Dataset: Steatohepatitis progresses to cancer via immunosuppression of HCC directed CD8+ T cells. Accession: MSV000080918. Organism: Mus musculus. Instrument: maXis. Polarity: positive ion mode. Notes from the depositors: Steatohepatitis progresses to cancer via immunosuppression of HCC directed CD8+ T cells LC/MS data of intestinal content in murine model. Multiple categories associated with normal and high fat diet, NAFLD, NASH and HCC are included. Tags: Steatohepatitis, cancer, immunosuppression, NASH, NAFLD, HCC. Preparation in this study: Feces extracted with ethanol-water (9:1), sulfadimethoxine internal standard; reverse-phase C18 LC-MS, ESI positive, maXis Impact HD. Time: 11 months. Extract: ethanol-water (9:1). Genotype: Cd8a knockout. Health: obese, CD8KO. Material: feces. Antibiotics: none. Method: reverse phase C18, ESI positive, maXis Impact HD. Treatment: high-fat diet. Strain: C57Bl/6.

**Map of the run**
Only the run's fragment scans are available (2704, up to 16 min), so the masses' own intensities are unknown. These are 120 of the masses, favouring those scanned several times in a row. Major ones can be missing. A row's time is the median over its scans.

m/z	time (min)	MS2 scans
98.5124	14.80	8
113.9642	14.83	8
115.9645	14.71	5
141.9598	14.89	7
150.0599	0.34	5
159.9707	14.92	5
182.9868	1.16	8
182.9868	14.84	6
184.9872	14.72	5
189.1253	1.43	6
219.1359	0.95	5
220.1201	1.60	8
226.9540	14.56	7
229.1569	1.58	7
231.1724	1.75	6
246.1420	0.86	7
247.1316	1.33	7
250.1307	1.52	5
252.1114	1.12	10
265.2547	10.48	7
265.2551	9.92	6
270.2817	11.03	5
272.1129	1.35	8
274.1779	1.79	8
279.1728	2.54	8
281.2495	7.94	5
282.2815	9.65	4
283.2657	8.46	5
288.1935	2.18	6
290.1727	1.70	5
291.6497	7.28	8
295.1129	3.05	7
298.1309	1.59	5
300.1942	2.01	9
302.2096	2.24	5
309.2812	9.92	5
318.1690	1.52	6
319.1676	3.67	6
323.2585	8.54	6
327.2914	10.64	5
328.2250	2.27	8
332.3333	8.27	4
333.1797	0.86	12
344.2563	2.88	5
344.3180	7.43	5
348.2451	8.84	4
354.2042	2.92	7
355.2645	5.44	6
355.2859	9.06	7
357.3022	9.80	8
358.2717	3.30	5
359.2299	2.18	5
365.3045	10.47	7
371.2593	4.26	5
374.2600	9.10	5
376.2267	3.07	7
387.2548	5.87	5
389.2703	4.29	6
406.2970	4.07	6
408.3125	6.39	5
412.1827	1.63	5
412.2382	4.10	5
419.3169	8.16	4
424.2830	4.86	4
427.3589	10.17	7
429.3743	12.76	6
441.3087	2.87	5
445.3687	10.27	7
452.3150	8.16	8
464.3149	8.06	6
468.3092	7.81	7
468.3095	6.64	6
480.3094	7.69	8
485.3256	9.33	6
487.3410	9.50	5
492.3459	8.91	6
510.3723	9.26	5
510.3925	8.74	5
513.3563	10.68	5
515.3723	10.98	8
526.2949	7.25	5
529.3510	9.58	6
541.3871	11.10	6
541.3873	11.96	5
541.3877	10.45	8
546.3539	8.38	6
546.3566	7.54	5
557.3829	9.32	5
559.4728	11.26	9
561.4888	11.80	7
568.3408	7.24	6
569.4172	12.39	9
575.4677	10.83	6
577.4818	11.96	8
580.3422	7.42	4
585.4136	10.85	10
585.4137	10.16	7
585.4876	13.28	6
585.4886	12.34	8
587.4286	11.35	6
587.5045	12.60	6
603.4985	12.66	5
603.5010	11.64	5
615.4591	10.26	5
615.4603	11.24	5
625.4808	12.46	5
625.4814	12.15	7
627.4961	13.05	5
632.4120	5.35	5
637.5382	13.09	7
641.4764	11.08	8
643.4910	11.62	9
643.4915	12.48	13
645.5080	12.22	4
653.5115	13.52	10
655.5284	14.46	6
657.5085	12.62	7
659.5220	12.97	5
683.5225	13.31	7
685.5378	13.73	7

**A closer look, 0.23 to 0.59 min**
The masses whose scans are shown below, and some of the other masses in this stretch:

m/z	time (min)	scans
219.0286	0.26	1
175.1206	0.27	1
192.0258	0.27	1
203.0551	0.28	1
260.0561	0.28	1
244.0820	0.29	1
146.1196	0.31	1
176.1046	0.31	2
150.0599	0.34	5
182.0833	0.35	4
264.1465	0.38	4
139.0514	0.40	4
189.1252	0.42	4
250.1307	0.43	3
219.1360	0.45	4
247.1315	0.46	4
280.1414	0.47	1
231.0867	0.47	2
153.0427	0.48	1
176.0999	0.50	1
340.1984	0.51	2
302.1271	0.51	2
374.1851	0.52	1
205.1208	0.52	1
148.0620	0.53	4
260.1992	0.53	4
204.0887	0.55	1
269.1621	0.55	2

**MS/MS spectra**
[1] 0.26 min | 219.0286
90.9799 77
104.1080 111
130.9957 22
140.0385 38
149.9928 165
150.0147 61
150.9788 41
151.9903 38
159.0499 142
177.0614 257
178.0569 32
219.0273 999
Reads as inorganic or metal-containing ion. A better scan would help confirm this.

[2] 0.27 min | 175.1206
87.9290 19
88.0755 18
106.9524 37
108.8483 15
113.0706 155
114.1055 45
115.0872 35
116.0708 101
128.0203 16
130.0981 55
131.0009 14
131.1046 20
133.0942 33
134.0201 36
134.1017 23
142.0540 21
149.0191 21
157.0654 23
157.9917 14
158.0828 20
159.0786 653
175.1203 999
Ion formula C6H15N4O2+; adduct and structure open. A better scan would help confirm this.

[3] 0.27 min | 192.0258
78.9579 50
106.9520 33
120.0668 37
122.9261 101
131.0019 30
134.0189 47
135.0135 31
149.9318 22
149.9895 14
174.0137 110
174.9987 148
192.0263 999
Tentative composition C7H7NNaO4+. This ion alone may not settle the call.

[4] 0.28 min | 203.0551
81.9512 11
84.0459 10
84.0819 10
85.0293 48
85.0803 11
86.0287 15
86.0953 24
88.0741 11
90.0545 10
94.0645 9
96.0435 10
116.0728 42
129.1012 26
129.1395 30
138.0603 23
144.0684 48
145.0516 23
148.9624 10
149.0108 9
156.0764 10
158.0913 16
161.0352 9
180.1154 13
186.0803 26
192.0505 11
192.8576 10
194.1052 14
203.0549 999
By mass alone: 85.0293 C4H5O2+, 84.0459 C4H6NO+. Possible markers: 84.0459 (glutamate or glutamine fragment).

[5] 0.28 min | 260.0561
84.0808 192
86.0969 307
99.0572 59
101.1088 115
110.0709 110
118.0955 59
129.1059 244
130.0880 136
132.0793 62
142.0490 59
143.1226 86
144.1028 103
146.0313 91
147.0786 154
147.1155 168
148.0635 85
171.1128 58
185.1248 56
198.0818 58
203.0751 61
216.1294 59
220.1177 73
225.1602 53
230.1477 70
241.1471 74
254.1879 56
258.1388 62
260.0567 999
By mass alone: 99.0572 C4H7N2O+.

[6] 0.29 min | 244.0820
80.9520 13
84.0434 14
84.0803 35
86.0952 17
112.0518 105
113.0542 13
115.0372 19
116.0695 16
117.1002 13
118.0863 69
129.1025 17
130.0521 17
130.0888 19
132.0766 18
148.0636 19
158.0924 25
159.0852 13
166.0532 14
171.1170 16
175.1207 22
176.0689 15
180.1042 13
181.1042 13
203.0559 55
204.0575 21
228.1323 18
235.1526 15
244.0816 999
Tentative composition C8H15NNaO6+. A better scan would help confirm this.

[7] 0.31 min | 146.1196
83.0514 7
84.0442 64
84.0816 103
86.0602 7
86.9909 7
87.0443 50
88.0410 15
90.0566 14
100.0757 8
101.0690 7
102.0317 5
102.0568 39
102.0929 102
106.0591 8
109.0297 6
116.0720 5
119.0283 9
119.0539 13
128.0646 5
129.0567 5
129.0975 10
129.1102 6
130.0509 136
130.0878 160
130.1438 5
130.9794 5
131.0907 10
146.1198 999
By mass alone: 130.0878 C6H12NO2+, 102.0929 C5H12NO+, 102.0568 C4H8NO2+, 90.0566 C3H8NO2+, 88.0410 C3H6NO2+, 87.0443 C4H7O2+, 84.0816 C5H10N+. Possible markers: 84.0816 (lysine or pipecolate immonium).

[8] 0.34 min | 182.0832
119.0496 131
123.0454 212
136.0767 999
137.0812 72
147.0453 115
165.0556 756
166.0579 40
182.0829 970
Likely Tyrosine, NC(Cc1ccc(O)cc1)C(=O)O (C9H11NO3, [M+H]+).
Peak formulas, by exact mass: 119.0496 = C8H7O+; 123.0454 = C7H7O2+; 136.0767 = C8H10NO+ tyrosine immonium; 147.0453 = C9H7O2+; 165.0556 = C9H9O3+; 182.0829 = C9H12NO3+ precursor
Structure candidates for C9H11NO3 [M+H]+, most likely first: Tyrosine, NC(Cc1ccc(O)cc1)C(=O)O (0.90); none of these (0.10)

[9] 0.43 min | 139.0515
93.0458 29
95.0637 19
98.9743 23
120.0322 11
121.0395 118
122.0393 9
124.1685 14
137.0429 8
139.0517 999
Likely formula C6H6N2O2 ([M+H]+, ion C6H7N2O2+).
Peak formulas, by exact mass: 93.0458 = C5H5N2+; 121.0395 = C6H5N2O+; 139.0517 = C6H7N2O2+ precursor
Structure candidates for C6H6N2O2 [M+H]+, most likely first: Urocanic acid, O=C(O)C=Cc1cnc[nH]1 (0.10); none of these (0.90)

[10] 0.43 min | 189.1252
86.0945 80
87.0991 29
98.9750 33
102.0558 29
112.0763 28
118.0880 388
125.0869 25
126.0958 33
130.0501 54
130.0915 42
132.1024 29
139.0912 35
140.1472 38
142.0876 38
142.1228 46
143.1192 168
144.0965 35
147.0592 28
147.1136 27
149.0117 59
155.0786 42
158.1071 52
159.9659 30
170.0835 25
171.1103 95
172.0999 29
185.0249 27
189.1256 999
Likely formula C8H16N2O3 ([M+H]+, ion C8H17N2O3+).
Peak formulas, by exact mass: 102.0558 = C4H8NO2+; 112.0763 = C6H10NO+; 118.0880 = C5H12NO2+; 130.0501 = C5H8NO3+; 132.1024 = C6H14NO2+; 142.0876 = C7H12NO2+; 143.1192 = C7H15N2O+; 147.1136 = C6H15N2O2+; 189.1256 = C8H17N2O3+ precursor

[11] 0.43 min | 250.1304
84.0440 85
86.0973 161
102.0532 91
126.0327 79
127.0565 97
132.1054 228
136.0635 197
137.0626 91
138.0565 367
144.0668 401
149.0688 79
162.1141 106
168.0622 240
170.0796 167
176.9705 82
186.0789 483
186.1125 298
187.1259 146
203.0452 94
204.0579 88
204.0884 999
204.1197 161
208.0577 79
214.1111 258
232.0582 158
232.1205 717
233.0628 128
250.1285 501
Tentative composition C10H20NO6+. A better scan would help confirm this.
Peak formulas, by exact mass: 84.0440 = C4H6NO+; 86.0973 = C5H12N+; 138.0565 = C7H8NO2+; 144.0668 = C6H10NO3+; 162.1141 = C7H16NO3+; 186.1125 = C9H16NO3+; 204.0884 = C8H14NO5+; 232.1205 = C10H18NO5+; 250.1285 = C10H20NO6+ precursor
Structure candidates for C10H19NO6 [M+H]+, most likely first: Conagenin, CC(O)C(C)C(O)C(=O)NC(C)(CO)C(=O)O (0.14); none of these (0.86)

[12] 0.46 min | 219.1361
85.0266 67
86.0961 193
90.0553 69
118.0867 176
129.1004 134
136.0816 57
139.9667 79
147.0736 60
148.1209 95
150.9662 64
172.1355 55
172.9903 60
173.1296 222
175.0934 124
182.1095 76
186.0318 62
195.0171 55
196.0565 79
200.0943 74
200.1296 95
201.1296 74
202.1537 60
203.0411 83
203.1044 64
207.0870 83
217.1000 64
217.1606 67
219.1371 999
Ion formula C9H19N2O4+; adduct and structure open. A better scan would help confirm this.

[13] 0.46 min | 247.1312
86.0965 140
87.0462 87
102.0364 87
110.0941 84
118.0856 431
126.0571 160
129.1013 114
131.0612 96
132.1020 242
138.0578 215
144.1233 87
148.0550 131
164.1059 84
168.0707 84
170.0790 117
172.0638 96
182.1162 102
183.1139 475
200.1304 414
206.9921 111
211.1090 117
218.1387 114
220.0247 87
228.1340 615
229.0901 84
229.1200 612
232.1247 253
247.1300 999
Ion formula C10H19N2O5+; adduct and structure open. A better scan would help confirm this.

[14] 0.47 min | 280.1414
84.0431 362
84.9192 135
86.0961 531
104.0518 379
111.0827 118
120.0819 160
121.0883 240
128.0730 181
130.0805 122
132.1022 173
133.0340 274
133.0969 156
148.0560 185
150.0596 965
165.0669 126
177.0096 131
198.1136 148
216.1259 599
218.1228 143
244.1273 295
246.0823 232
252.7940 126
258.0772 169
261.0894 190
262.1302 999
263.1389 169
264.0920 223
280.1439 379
Tentative composition C11H22NO7+. A better scan would help confirm this.

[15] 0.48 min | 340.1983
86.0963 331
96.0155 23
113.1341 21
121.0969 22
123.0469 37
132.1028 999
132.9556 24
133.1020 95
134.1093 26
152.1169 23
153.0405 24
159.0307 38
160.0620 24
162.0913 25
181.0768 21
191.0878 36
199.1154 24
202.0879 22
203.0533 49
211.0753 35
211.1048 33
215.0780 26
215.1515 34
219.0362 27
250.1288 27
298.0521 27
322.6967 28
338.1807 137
By mass alone: 133.1020 C10H13+, 86.0963 C5H12N+. Possible markers: 86.0963 (leucine or isoleucine immonium). Tentative formulas, best first: C14H30NO8+, score 0.61.

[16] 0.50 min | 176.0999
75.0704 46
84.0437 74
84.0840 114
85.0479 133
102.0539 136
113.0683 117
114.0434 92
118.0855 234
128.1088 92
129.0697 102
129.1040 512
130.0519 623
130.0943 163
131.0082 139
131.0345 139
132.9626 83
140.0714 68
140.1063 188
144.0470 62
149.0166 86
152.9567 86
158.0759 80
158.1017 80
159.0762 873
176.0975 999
Losses from the precursor: CH2O2 to 130.0943. By mass alone: 129.1040 C6H13N2O+, 128.1088 C7H14NO+.

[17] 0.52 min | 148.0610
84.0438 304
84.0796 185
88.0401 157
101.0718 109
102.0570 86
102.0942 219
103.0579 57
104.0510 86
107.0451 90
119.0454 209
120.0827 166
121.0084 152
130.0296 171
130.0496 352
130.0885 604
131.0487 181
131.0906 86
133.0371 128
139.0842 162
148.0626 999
Likely formula C5H9NO4 ([M+H]+, ion C5H10NO4+).

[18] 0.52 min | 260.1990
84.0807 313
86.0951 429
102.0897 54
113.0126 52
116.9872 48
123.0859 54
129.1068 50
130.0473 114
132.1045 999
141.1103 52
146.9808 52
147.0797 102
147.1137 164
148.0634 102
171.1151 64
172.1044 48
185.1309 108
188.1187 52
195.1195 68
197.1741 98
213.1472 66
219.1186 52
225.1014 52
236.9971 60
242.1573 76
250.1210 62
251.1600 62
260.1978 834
Ion formula C12H26N3O3+; adduct and structure open. A better scan would help confirm this.

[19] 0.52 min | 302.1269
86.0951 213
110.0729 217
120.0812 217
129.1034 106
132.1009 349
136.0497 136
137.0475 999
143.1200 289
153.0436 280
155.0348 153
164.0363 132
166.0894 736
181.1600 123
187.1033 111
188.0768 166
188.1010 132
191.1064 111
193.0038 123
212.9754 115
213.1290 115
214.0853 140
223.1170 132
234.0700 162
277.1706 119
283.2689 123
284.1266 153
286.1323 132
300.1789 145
Tentative composition C14H16N5O3+. A better scan would help confirm this.

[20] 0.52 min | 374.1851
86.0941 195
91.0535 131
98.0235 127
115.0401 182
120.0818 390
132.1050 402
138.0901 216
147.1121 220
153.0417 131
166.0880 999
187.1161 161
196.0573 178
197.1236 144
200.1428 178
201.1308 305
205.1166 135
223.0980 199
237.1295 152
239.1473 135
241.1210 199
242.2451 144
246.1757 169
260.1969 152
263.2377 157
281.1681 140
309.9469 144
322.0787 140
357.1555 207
By mass alone: 120.0818 C8H10N+, 115.0401 C5H7O3+. Possible markers: 120.0818 (phenylalanine immonium).

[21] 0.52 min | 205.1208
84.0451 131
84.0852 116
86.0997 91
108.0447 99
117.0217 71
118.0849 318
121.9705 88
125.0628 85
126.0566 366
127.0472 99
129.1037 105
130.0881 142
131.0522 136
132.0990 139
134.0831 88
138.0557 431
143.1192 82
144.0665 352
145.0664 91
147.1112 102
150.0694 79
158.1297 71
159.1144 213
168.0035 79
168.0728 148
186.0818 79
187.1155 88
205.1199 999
Losses from the precursor: C2H5NO2 to 130.0881. By mass alone: 144.0665 C6H10NO3+, 130.0881 C6H12NO2+, 129.1037 C6H13N2O+, 84.0451 C4H6NO+. Possible markers: 84.0451 (glutamate or glutamine fragment).

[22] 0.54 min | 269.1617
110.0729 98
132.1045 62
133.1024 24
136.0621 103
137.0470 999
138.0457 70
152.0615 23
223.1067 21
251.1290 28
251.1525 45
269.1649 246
Likely formula C12H20N4O3 ([M+H]+, ion C12H21N4O3+). A better scan would help confirm this.
Peak formulas, by exact mass: 110.0729 = C5H8N3+; 137.0470 = C5H5N4O+; 251.1525 = C12H19N4O2+; 269.1649 = C12H21N4O3+ precursor
Structure candidates for C12H20N4O3 [M+H]+, most likely first: Histidinyl-Leucine, CC(C)CC(NC(=O)C(N)Cc1c[nH]cn1)C(=O)O (0.16); Histidinyl-Isoleucine, CCC(C)C(NC(=O)C(N)Cc1c[nH]cn1)C(=O)O (0.10); CC(C)CC(NC(=O)C(N)Cn1cccn1)C(=O)O (in silico) (0.03); none of these (0.71)

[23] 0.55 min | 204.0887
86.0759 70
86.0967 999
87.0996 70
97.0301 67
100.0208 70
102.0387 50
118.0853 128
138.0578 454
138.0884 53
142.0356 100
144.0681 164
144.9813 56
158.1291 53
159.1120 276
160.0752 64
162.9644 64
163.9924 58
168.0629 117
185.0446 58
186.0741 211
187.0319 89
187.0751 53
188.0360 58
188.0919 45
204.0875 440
Ion formula C8H14NO5+; adduct and structure open. A better scan would help confirm this.

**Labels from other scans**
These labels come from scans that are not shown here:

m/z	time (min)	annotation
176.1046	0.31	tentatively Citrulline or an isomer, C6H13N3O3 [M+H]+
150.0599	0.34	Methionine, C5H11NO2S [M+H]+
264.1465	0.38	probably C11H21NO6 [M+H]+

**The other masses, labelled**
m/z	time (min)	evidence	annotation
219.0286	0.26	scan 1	probably an inorganic or metal-containing ion
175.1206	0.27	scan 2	probably C6H15N4O2+
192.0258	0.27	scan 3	tentatively C7H7NNaO4+
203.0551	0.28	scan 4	unknown
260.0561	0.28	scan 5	unknown
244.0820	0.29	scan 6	tentatively C8H15NNaO6+
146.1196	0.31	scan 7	unknown
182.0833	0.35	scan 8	likely Tyrosine, C9H11NO3 [M+H]+
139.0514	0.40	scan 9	probably C6H6N2O2 [M+H]+
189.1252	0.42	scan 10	probably C8H16N2O3 [M+H]+
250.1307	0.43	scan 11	tentatively C10H20NO6+
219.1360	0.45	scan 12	probably C9H19N2O4+
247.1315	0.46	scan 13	probably C10H19N2O5+
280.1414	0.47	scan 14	tentatively C11H22NO7+
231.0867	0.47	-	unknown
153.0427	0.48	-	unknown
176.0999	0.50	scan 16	unknown
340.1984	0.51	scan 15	unknown
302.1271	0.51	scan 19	tentatively C14H16N5O3+
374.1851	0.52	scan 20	unknown
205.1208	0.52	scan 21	unknown
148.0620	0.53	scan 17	probably C5H9NO4 [M+H]+
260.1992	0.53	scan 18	probably C12H26N3O3+
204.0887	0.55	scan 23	probably C8H14NO5+
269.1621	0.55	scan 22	probably C12H20N4O3 [M+H]+